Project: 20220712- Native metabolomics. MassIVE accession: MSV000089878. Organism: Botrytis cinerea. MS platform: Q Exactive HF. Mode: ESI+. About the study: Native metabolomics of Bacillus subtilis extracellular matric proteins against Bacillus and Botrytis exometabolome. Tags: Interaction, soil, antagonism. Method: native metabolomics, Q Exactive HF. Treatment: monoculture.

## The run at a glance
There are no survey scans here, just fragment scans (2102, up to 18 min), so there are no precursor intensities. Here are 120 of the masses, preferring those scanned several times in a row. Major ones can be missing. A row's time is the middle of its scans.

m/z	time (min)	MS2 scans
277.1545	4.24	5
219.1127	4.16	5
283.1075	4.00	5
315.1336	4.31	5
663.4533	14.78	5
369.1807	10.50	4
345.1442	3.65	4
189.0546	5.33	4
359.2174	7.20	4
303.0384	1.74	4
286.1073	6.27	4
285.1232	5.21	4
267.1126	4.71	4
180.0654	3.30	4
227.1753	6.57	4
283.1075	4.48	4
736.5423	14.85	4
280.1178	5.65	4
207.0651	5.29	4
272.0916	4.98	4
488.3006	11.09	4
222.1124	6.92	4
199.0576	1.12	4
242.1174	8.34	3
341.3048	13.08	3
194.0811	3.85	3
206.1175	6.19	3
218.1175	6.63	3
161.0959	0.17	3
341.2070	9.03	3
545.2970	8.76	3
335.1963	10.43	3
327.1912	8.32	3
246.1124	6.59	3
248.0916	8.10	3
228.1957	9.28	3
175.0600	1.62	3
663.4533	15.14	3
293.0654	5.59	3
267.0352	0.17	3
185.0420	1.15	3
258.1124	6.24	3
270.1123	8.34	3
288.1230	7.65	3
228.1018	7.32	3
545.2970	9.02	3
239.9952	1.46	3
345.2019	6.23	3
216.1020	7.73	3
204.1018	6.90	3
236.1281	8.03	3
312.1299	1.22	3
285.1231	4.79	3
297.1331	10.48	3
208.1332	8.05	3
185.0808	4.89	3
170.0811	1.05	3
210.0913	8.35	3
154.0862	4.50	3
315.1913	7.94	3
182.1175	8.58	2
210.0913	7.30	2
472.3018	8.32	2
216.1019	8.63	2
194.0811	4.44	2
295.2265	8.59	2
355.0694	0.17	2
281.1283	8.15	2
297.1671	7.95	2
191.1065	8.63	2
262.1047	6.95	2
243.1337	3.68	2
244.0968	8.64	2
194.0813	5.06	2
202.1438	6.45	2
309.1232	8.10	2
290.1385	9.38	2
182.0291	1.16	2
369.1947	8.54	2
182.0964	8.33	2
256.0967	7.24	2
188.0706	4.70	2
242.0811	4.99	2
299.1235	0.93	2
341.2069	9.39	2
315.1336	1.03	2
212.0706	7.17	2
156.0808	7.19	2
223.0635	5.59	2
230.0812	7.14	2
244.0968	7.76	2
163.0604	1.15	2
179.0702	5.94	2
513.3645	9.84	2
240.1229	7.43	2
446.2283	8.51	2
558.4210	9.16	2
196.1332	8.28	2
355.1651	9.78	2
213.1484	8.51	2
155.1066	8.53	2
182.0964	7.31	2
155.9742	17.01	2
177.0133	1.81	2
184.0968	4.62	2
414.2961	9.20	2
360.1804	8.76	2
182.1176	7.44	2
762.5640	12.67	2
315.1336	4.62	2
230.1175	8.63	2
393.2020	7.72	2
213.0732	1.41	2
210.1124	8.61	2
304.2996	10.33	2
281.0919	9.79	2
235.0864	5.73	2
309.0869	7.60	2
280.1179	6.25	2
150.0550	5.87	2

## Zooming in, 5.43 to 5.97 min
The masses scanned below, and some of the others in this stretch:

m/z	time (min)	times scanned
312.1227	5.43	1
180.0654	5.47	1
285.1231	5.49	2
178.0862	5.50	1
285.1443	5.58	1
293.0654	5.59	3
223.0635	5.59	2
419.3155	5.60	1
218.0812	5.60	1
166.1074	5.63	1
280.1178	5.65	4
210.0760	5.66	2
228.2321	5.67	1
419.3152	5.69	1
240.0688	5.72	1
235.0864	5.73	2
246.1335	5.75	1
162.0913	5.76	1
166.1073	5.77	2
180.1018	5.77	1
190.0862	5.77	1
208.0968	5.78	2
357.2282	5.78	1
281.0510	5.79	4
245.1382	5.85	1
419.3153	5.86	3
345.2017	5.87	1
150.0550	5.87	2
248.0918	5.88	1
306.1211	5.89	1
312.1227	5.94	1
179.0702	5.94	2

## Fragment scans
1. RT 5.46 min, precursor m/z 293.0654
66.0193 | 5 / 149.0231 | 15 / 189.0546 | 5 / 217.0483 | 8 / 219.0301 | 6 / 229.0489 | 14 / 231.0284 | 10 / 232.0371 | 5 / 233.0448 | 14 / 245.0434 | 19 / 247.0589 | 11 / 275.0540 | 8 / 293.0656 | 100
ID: Likely formula C14H12O7 ([M+H]+, ion C14H13O7+).
Peak formulas, by exact mass:
  293.0656: C14H13O7+ precursor
  233.0448: C12H9O5+ (loss of C2H4O2)
  232.0371: C12H8O5+•
  231.0284: C12H7O5+ (loss of C2H6O2)
  229.0489: C13H9O4+ (loss of CH2O2 + H2O)
  189.0546: C11H9O3+
  149.0231: C8H5O3+

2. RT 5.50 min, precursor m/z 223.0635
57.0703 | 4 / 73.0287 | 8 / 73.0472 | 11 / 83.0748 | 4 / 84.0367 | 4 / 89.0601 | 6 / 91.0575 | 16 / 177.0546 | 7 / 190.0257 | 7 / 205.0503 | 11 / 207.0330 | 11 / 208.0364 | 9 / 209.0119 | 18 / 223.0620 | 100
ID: Small ions: 89.0601 C4H9O2+, 73.0287 C3H5O2+, 57.0703 C4H9+. Often a marker: 89.0601 (polyethylene glycol unit); isomers are possible.

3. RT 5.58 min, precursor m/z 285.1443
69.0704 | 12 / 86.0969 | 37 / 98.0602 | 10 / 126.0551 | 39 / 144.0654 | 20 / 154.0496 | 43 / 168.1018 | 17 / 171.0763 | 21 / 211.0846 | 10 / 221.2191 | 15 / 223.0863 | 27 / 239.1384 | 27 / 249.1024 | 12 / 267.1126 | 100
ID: Tentative composition C13H21N2O5+.
Peak formulas, by exact mass:
  239.1384: C12H19N2O3+ (loss of CH2O2)
  211.0846: C10H13NO4+•
  171.0763: C7H11N2O3+
  168.1018: C9H14NO2+
  154.0496: C7H8NO3+
  144.0654: C6H10NO3+
  126.0551: C6H8NO2+
  98.0602: C5H8NO+
  86.0969: C5H12N+
  69.0704: C5H9+
Chance of each structure for C13H20N2O5 [M+H]+:
  CCC(C)C(NC(=O)CCN1C(=O)CCC1=O)C(=O)O (0.06)
  CCC(C)C(NC(=O)C(C)N1C(=O)CCC1=O)C(=O)O (0.04)
  not listed (0.90)

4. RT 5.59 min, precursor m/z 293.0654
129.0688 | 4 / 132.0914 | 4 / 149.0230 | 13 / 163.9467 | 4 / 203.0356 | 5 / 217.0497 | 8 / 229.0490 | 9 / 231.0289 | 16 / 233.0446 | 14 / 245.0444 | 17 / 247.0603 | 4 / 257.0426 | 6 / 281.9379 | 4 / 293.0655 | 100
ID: Tentative composition C14H13O7+.
Peak formulas, by exact mass:
  293.0655: C14H13O7+ precursor
  247.0603: C13H11O5+ (loss of CH2O2)
  245.0444: C13H9O5+ (loss of CH4O2)
  233.0446: C12H9O5+ (loss of C2H4O2)
  231.0289: C12H7O5+ (loss of C2H6O2)
  229.0490: C13H9O4+ (loss of CH2O2 + H2O)
  217.0497: C12H9O4+ (loss of C2H4O3)
  149.0230: C8H5O3+

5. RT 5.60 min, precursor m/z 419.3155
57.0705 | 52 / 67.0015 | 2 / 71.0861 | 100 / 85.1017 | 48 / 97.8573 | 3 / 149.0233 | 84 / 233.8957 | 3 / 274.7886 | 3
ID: Small ions: 149.0233 C8H5O3+, 85.1017 C6H13+. Often a marker: 149.0233 (phthalate); isomers are possible.

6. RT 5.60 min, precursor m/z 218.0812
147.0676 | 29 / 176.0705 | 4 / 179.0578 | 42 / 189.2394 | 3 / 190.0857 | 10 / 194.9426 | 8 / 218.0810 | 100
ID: Tentative composition C12H12NO3+.
Peak formulas, by exact mass:
  218.0810: C12H12NO3+ precursor
  190.0857: C11H12NO2+ (loss of CO)
  179.0578: C9H9NO3+•
  176.0705: C10H10NO2+ (loss of C2H2O)
  147.0676: C9H9NO+•

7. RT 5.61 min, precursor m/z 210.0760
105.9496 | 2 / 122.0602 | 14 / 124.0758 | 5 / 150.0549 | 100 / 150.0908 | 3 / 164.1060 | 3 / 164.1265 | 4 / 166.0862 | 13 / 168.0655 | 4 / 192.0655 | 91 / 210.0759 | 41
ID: Likely formula C10H11NO4 ([M+H]+, ion C10H12NO4+).
Peak formulas, by exact mass:
  210.0759: C10H12NO4+ precursor
  192.0655: C10H10NO3+ (loss of H2O)
  166.0862: C9H12NO2+ (loss of CO2)
  150.0549: C8H8NO2+ (loss of C2H4O2)
  124.0758: C7H10NO+ (loss of C3H2O3)
  122.0602: C7H8NO+ (loss of C3H4O3)

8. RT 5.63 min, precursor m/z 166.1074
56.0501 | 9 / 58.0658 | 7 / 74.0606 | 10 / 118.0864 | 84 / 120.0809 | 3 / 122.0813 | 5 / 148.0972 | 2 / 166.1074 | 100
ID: [M+H]+ of C6H15NO4; best candidate, uncertain: 2-hydroxy-N,N-bis(2-hydroxyethyl)ethanamine oxide, [O-][N+](CCO)(CCO)CCO.
Peak formulas, by exact mass:
  166.1074: C6H16NO4+ precursor
  122.0813: C4H12NO3+ (loss of C2H4O)
  118.0864: C5H12NO2+ (loss of CH4O2)
  74.0606: C3H8NO+ (loss of C3H8O3)
  58.0658: C3H8N+
  56.0501: C3H6N+
Chance of each structure for C6H15NO4 [M+H]+:
  2-hydroxy-N,N-bis(2-hydroxyethyl)ethanamine oxide, [O-][N+](CCO)(CCO)CCO (0.63)
  not listed (0.37)

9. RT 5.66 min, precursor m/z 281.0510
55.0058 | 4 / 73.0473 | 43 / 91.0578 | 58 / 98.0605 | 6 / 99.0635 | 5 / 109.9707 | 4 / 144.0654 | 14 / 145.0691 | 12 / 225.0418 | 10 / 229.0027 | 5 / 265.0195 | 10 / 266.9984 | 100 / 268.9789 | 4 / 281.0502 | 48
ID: Reads as siloxane background ion.

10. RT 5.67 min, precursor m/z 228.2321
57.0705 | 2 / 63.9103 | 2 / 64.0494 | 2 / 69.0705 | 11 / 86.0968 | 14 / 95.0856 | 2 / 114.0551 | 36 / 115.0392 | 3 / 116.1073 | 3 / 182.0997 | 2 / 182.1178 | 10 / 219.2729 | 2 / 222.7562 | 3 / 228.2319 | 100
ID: Tentative composition C14H30NO+.

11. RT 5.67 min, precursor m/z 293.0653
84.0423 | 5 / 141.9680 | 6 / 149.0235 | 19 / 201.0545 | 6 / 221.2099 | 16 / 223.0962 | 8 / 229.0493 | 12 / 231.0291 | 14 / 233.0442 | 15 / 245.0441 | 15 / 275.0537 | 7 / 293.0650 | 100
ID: Likely formula C14H12O7 ([M+H]+, ion C14H13O7+).
Peak formulas, by exact mass:
  293.0650: C14H13O7+ precursor
  245.0441: C13H9O5+ (loss of CH4O2)
  233.0442: C12H9O5+ (loss of C2H4O2)
  231.0291: C12H7O5+ (loss of C2H6O2)
  229.0493: C13H9O4+ (loss of CH2O2 + H2O)
  201.0545: C12H9O3+ (loss of C2H4O4)
  149.0235: C8H5O3+

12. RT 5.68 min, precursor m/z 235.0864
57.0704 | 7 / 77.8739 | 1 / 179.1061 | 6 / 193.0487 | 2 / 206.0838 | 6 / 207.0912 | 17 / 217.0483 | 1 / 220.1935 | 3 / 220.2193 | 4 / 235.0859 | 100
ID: Tentative composition C15H11N2O+. The call may need more than this one scan.
Peak formulas, by exact mass:
  235.0859: C15H11N2O+ precursor
  207.0912: C14H11N2+ (loss of CO)
  206.0838: C14H10N2+•

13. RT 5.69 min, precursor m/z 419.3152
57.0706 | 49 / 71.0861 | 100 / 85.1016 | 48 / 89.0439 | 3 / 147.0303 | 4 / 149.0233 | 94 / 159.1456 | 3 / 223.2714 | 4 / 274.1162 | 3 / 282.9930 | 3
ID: Small ions: 85.1016 C6H13+, 71.0861 C5H11+.

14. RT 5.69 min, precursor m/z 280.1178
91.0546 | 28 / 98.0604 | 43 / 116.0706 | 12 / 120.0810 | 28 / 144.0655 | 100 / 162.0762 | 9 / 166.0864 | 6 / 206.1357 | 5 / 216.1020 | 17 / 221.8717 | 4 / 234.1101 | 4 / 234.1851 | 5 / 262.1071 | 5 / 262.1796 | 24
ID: Likely formula C14H17NO5 ([M+H]+, ion C14H18NO5+). Class: Carboxylic acids and derivatives.
Peak formulas, by exact mass:
  262.1071: C14H16NO4+ (loss of H2O)
  216.1020: C13H14NO2+ (loss of CH2O2 + H2O)
  166.0864: C9H12NO2+
  162.0762: C6H12NO4+
  144.0655: C6H10NO3+
  120.0810: C8H10N+
  116.0706: C5H10NO2+
  98.0604: C5H8NO+
  91.0546: C7H7+
Chance of each structure for C14H17NO5 [M+H]+:
  2-[(2-phenylacetyl)amino]hexanedioic acid, O=C(O)CCCC(NC(=O)Cc1ccccc1)C(=O)O (0.17)
  5-[[(1S)-1-carboxy-2-phenylethyl]amino]-5-oxopentanoic acid, O=C(O)CCCC(=O)NC(Cc1ccccc1)C(=O)O (0.03)
  not listed (0.80)

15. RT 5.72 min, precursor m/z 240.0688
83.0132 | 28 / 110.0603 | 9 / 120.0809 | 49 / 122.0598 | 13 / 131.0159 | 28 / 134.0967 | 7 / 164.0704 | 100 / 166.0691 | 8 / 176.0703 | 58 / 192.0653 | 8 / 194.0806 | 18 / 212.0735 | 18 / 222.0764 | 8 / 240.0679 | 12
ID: Tentative composition C11H14NO3S+.
Peak formulas, by exact mass:
  240.0679: C11H14NO3S+ precursor
  212.0735: C10H14NO2S+ (loss of CO)
  194.0806: C10H12NO3+ (loss of CH2S)
  192.0653: C10H10NO3+ (loss of CH4S)
  176.0703: C10H10NO2+ (loss of CH4OS)
  166.0691: C9H12NS+ (loss of C2H2O3)
  164.0704: C9H10NO2+ (loss of C2H4OS)
  134.0967: C9H12N+
  131.0159: C5H7O2S+
  122.0598: C7H8NO+
  120.0809: C8H10N+
  110.0603: C6H8NO+
  83.0132: C4H3O2+

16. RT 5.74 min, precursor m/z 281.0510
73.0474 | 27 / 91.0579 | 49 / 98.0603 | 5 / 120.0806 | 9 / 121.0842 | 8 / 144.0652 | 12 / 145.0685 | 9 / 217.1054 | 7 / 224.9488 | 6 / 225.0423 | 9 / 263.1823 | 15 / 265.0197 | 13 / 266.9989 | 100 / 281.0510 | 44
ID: Reads as siloxane background ion.

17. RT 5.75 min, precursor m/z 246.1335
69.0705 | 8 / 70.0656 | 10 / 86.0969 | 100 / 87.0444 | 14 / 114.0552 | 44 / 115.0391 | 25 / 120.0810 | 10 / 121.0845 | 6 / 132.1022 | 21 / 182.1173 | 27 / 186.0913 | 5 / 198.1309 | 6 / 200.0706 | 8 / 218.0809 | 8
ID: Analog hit: 2-(3-carboxypropanoylamino)-3-methylpentanoic acid | CCC(C)C(NC(=O)CCC(=O)O)C(=O)O | [M+H]+ | delta +14.0157 | +CH2. That gives C11H19NO5 ([M+H]+). Treat the relationship as a lead only.
Peak formulas, by exact mass:
  182.1173: C10H16NO2+ (loss of CH2O2 + H2O)
  132.1022: C6H14NO2+
  115.0391: C5H7O3+
  114.0552: C5H8NO2+
  87.0444: C4H7O2+
  86.0969: C5H12N+
  69.0705: C5H9+

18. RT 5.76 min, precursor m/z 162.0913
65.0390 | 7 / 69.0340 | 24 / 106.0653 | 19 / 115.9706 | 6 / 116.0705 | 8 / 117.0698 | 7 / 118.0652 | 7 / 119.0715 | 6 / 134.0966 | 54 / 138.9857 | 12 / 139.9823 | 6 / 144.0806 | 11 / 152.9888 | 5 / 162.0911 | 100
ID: The ion is C10H12NO+.
Peak formulas, by exact mass:
  162.0911: C10H12NO+ precursor
  144.0806: C10H10N+ (loss of H2O)
  134.0966: C9H12N+ (loss of CO)
  118.0652: C8H8N+ (loss of C2H4O)
  117.0698: C9H9+ (loss of CH3NO)
  106.0653: C7H8N+ (loss of C3H4O)
  69.0340: C4H5O+ (loss of C6H7N)
  65.0390: C5H5+ (loss of C5H7NO)

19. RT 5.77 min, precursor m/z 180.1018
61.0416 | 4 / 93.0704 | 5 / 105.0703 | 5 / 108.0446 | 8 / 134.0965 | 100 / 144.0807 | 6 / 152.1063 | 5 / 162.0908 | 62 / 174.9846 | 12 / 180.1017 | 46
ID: Likely formula C10H13NO2 ([M+H]+, ion C10H14NO2+).
Peak formulas, by exact mass:
  180.1017: C10H14NO2+ precursor
  162.0908: C10H12NO+ (loss of H2O)
  152.1063: C9H14NO+ (loss of CO)
  144.0807: C10H10N+ (loss of 2 H2O)
  134.0965: C9H12N+ (loss of CH2O2)
  108.0446: C6H6NO+ (loss of C4H8O)
  105.0703: C8H9+ (loss of C2H5NO2)
  93.0704: C7H9+ (loss of C3H5NO2)

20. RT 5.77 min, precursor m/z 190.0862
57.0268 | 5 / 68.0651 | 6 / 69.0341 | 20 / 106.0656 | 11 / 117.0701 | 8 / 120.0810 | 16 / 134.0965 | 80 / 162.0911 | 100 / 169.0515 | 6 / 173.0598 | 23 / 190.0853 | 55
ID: The ion is C11H12NO2+.
Peak formulas, by exact mass:
  190.0853: C11H12NO2+ precursor
  173.0598: C11H9O2+ (loss of NH3)
  162.0911: C10H12NO+ (loss of CO)
  134.0965: C9H12N+ (loss of C2O2)
  120.0810: C8H10N+ (loss of C3H2O2)
  117.0701: C9H9+ (loss of C2H3NO2)
  106.0656: C7H8N+ (loss of C4H4O2)
  69.0341: C4H5O+

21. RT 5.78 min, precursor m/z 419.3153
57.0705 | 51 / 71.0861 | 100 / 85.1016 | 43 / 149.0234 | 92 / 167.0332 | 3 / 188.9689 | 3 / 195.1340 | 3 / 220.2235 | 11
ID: Small ions: 85.1016 C6H13+, 71.0861 C5H11+.

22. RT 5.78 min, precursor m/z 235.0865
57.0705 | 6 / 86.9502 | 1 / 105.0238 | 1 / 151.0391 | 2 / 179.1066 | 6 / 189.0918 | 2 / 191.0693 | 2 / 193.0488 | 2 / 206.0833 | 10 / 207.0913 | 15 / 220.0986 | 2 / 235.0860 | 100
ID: Tentative composition C15H11N2O+. The call may need more than this one scan.
Peak formulas, by exact mass:
  235.0860: C15H11N2O+ precursor
  207.0913: C14H11N2+ (loss of CO)
  206.0833: C14H10N2+•

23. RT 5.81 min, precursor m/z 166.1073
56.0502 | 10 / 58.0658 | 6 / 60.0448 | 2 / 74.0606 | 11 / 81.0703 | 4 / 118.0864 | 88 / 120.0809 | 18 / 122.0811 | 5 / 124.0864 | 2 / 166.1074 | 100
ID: [M+H]+ of C6H15NO4; best candidate, uncertain: 2-hydroxy-N,N-bis(2-hydroxyethyl)ethanamine oxide, [O-][N+](CCO)(CCO)CCO.
Peak formulas, by exact mass:
  166.1074: C6H16NO4+ precursor
  122.0811: C4H12NO3+ (loss of C2H4O)
  118.0864: C5H12NO2+ (loss of CH4O2)
  74.0606: C3H8NO+ (loss of C3H8O3)
  58.0658: C3H8N+
  56.0502: C3H6N+
Chance of each structure for C6H15NO4 [M+H]+:
  2-hydroxy-N,N-bis(2-hydroxyethyl)ethanamine oxide, [O-][N+](CCO)(CCO)CCO (0.63)
  not listed (0.37)

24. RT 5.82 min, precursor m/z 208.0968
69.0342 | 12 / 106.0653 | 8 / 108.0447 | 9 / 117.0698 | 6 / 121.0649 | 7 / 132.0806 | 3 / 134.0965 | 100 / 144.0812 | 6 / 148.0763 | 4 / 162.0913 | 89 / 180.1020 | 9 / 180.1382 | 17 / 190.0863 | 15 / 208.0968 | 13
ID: The ion is C11H14NO3+.
Peak formulas, by exact mass:
  208.0968: C11H14NO3+ precursor
  190.0863: C11H12NO2+ (loss of H2O)
  180.1020: C10H14NO2+ (loss of CO)
  162.0913: C10H12NO+ (loss of CH2O2)
  144.0812: C10H10N+ (loss of CH2O2 + H2O)
  134.0965: C9H12N+ (loss of C2H2O3)
  121.0649: C8H9O+ (loss of C3H5NO2)
  117.0698: C9H9+ (loss of C2H5NO3)
  108.0447: C6H6NO+
  106.0653: C7H8N+
  69.0342: C4H5O+
Chance of each structure for C11H13NO3 [M+H]+:
  CC(C)C1C(=O)OCc2ccc(C=O)n21 (0.25)
  not listed (0.75)

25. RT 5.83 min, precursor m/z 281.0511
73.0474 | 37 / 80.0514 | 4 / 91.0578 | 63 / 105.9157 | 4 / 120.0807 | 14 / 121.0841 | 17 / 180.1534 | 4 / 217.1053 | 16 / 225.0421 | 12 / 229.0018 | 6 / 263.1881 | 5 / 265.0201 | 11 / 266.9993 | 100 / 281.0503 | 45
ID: Reads as siloxane background ion.

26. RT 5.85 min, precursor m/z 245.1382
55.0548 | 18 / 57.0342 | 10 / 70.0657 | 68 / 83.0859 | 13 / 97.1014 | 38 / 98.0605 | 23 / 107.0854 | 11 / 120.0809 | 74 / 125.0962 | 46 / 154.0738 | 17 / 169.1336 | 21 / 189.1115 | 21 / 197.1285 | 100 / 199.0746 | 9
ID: Precursor loses C6H10O5 to 83.0859. Small ions: 169.1336 C9H17N2O+, 125.0962 C8H13O+, 120.0809 C8H10N+, 107.0854 C8H11+, 98.0605 C5H8NO+, 97.1014 C7H13+, 83.0859 C6H11+. Often a marker: 120.0809 (phenylalanine immonium); isomers are possible.

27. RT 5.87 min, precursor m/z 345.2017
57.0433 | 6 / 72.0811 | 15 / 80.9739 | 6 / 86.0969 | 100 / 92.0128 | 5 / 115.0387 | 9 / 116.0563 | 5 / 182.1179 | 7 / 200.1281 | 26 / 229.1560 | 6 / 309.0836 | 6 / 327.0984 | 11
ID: Likely formula C16H28N2O6 ([M+H]+, ion C16H29N2O6+). Class: Carboxylic acids and derivatives.
Peak formulas, by exact mass:
  200.1281: C10H18NO3+
  182.1179: C10H16NO2+
  115.0387: C5H7O3+
  86.0969: C5H12N+
  72.0811: C4H10N+

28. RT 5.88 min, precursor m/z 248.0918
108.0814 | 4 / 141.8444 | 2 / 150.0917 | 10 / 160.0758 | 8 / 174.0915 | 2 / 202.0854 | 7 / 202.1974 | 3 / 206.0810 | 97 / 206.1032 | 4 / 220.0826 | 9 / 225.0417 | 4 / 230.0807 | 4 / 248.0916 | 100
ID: Tentative composition C13H14NO4+.
Peak formulas, by exact mass:
  248.0916: C13H14NO4+ precursor
  230.0807: C13H12NO3+ (loss of H2O)
  206.0810: C11H12NO3+ (loss of C2H2O)
  160.0758: C10H10NO+ (loss of C3H4O3)
  150.0917: C9H12NO+ (loss of C4H2O3)
  108.0814: C7H10N+

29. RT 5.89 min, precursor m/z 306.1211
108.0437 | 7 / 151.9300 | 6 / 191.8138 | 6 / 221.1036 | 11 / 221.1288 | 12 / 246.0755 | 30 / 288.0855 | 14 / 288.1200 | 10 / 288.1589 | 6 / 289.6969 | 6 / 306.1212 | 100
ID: The ion is C16H17N3NaO2+. This ion alone may not settle the call.

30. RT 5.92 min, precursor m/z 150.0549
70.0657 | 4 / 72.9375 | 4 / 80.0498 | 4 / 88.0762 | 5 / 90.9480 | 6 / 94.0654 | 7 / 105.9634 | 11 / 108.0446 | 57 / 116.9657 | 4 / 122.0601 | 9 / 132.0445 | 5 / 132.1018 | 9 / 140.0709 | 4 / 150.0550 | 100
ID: The ion is C8H8NO2+.
Peak formulas, by exact mass:
  150.0550: C8H8NO2+ precursor
  132.0445: C8H6NO+ (loss of H2O)
  122.0601: C7H8NO+ (loss of CO)
  108.0446: C6H6NO+ (loss of C2H2O)
  94.0654: C6H8N+ (loss of C2O2)
  80.0498: C5H6N+ (loss of C3H2O2)

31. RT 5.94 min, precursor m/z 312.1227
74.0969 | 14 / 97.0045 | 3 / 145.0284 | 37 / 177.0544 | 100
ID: The ion is C18H18NO4+.
Peak formulas, by exact mass:
  177.0544: C10H9O3+
  145.0284: C9H5O2+

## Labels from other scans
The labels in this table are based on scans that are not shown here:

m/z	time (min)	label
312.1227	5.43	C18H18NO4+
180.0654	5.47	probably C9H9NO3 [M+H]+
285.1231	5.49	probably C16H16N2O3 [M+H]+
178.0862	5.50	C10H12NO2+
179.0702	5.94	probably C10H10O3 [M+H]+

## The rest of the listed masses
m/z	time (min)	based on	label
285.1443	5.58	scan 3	tentatively C13H21N2O5+
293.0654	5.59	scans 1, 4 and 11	probably C14H12O7 [M+H]+
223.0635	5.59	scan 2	not assigned
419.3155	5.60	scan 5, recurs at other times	not assigned (perhaps background, or a peak's tail)
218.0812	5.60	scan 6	tentatively C12H12NO3+
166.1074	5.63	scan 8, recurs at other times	tentatively 2-hydroxy-N,N-bis(2-hydroxyethyl)ethanamine oxide, C6H15NO4 [M+H]+, usually a lab contaminant (perhaps background, or a peak's tail)
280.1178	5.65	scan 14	probably C14H17NO5 [M+H]+
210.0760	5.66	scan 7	probably C10H11NO4 [M+H]+
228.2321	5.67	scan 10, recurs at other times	tentatively C14H30NO+ (perhaps background, or a peak's tail)
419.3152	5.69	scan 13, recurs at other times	not assigned (perhaps background, or a peak's tail)
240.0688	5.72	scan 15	tentatively C11H14NO3S+
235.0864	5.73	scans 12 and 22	tentatively C15H11N2O+
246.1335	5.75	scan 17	probably C11H19NO5 [M+H]+
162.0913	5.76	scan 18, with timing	probably [M+H-H2O]+ of the molecule that gives 180.1018 (C10H13NO2)
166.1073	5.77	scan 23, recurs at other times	tentatively 2-hydroxy-N,N-bis(2-hydroxyethyl)ethanamine oxide, C6H15NO4 [M+H]+, usually a lab contaminant (perhaps background, or a peak's tail)
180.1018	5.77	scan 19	probably C10H13NO2 [M+H]+
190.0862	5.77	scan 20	C11H12NO2+
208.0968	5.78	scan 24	C11H14NO3+
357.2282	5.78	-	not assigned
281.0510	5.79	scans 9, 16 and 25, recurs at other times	probably a siloxane background ion (perhaps background, or a peak's tail)
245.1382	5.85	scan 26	not assigned
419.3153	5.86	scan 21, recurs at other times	not assigned (perhaps background, or a peak's tail)
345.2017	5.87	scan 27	probably C16H28N2O6 [M+H]+
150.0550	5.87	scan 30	C8H8NO2+
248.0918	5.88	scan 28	tentatively C13H14NO4+
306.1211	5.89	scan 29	probably C16H17N3NaO2+
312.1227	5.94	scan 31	C18H18NO4+

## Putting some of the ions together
- At 5.77 min, 2 masses probably come from one molecule, C10H13NO2: 180.1018 [M+H]+ and 162.0913 [M+H-H2O]+.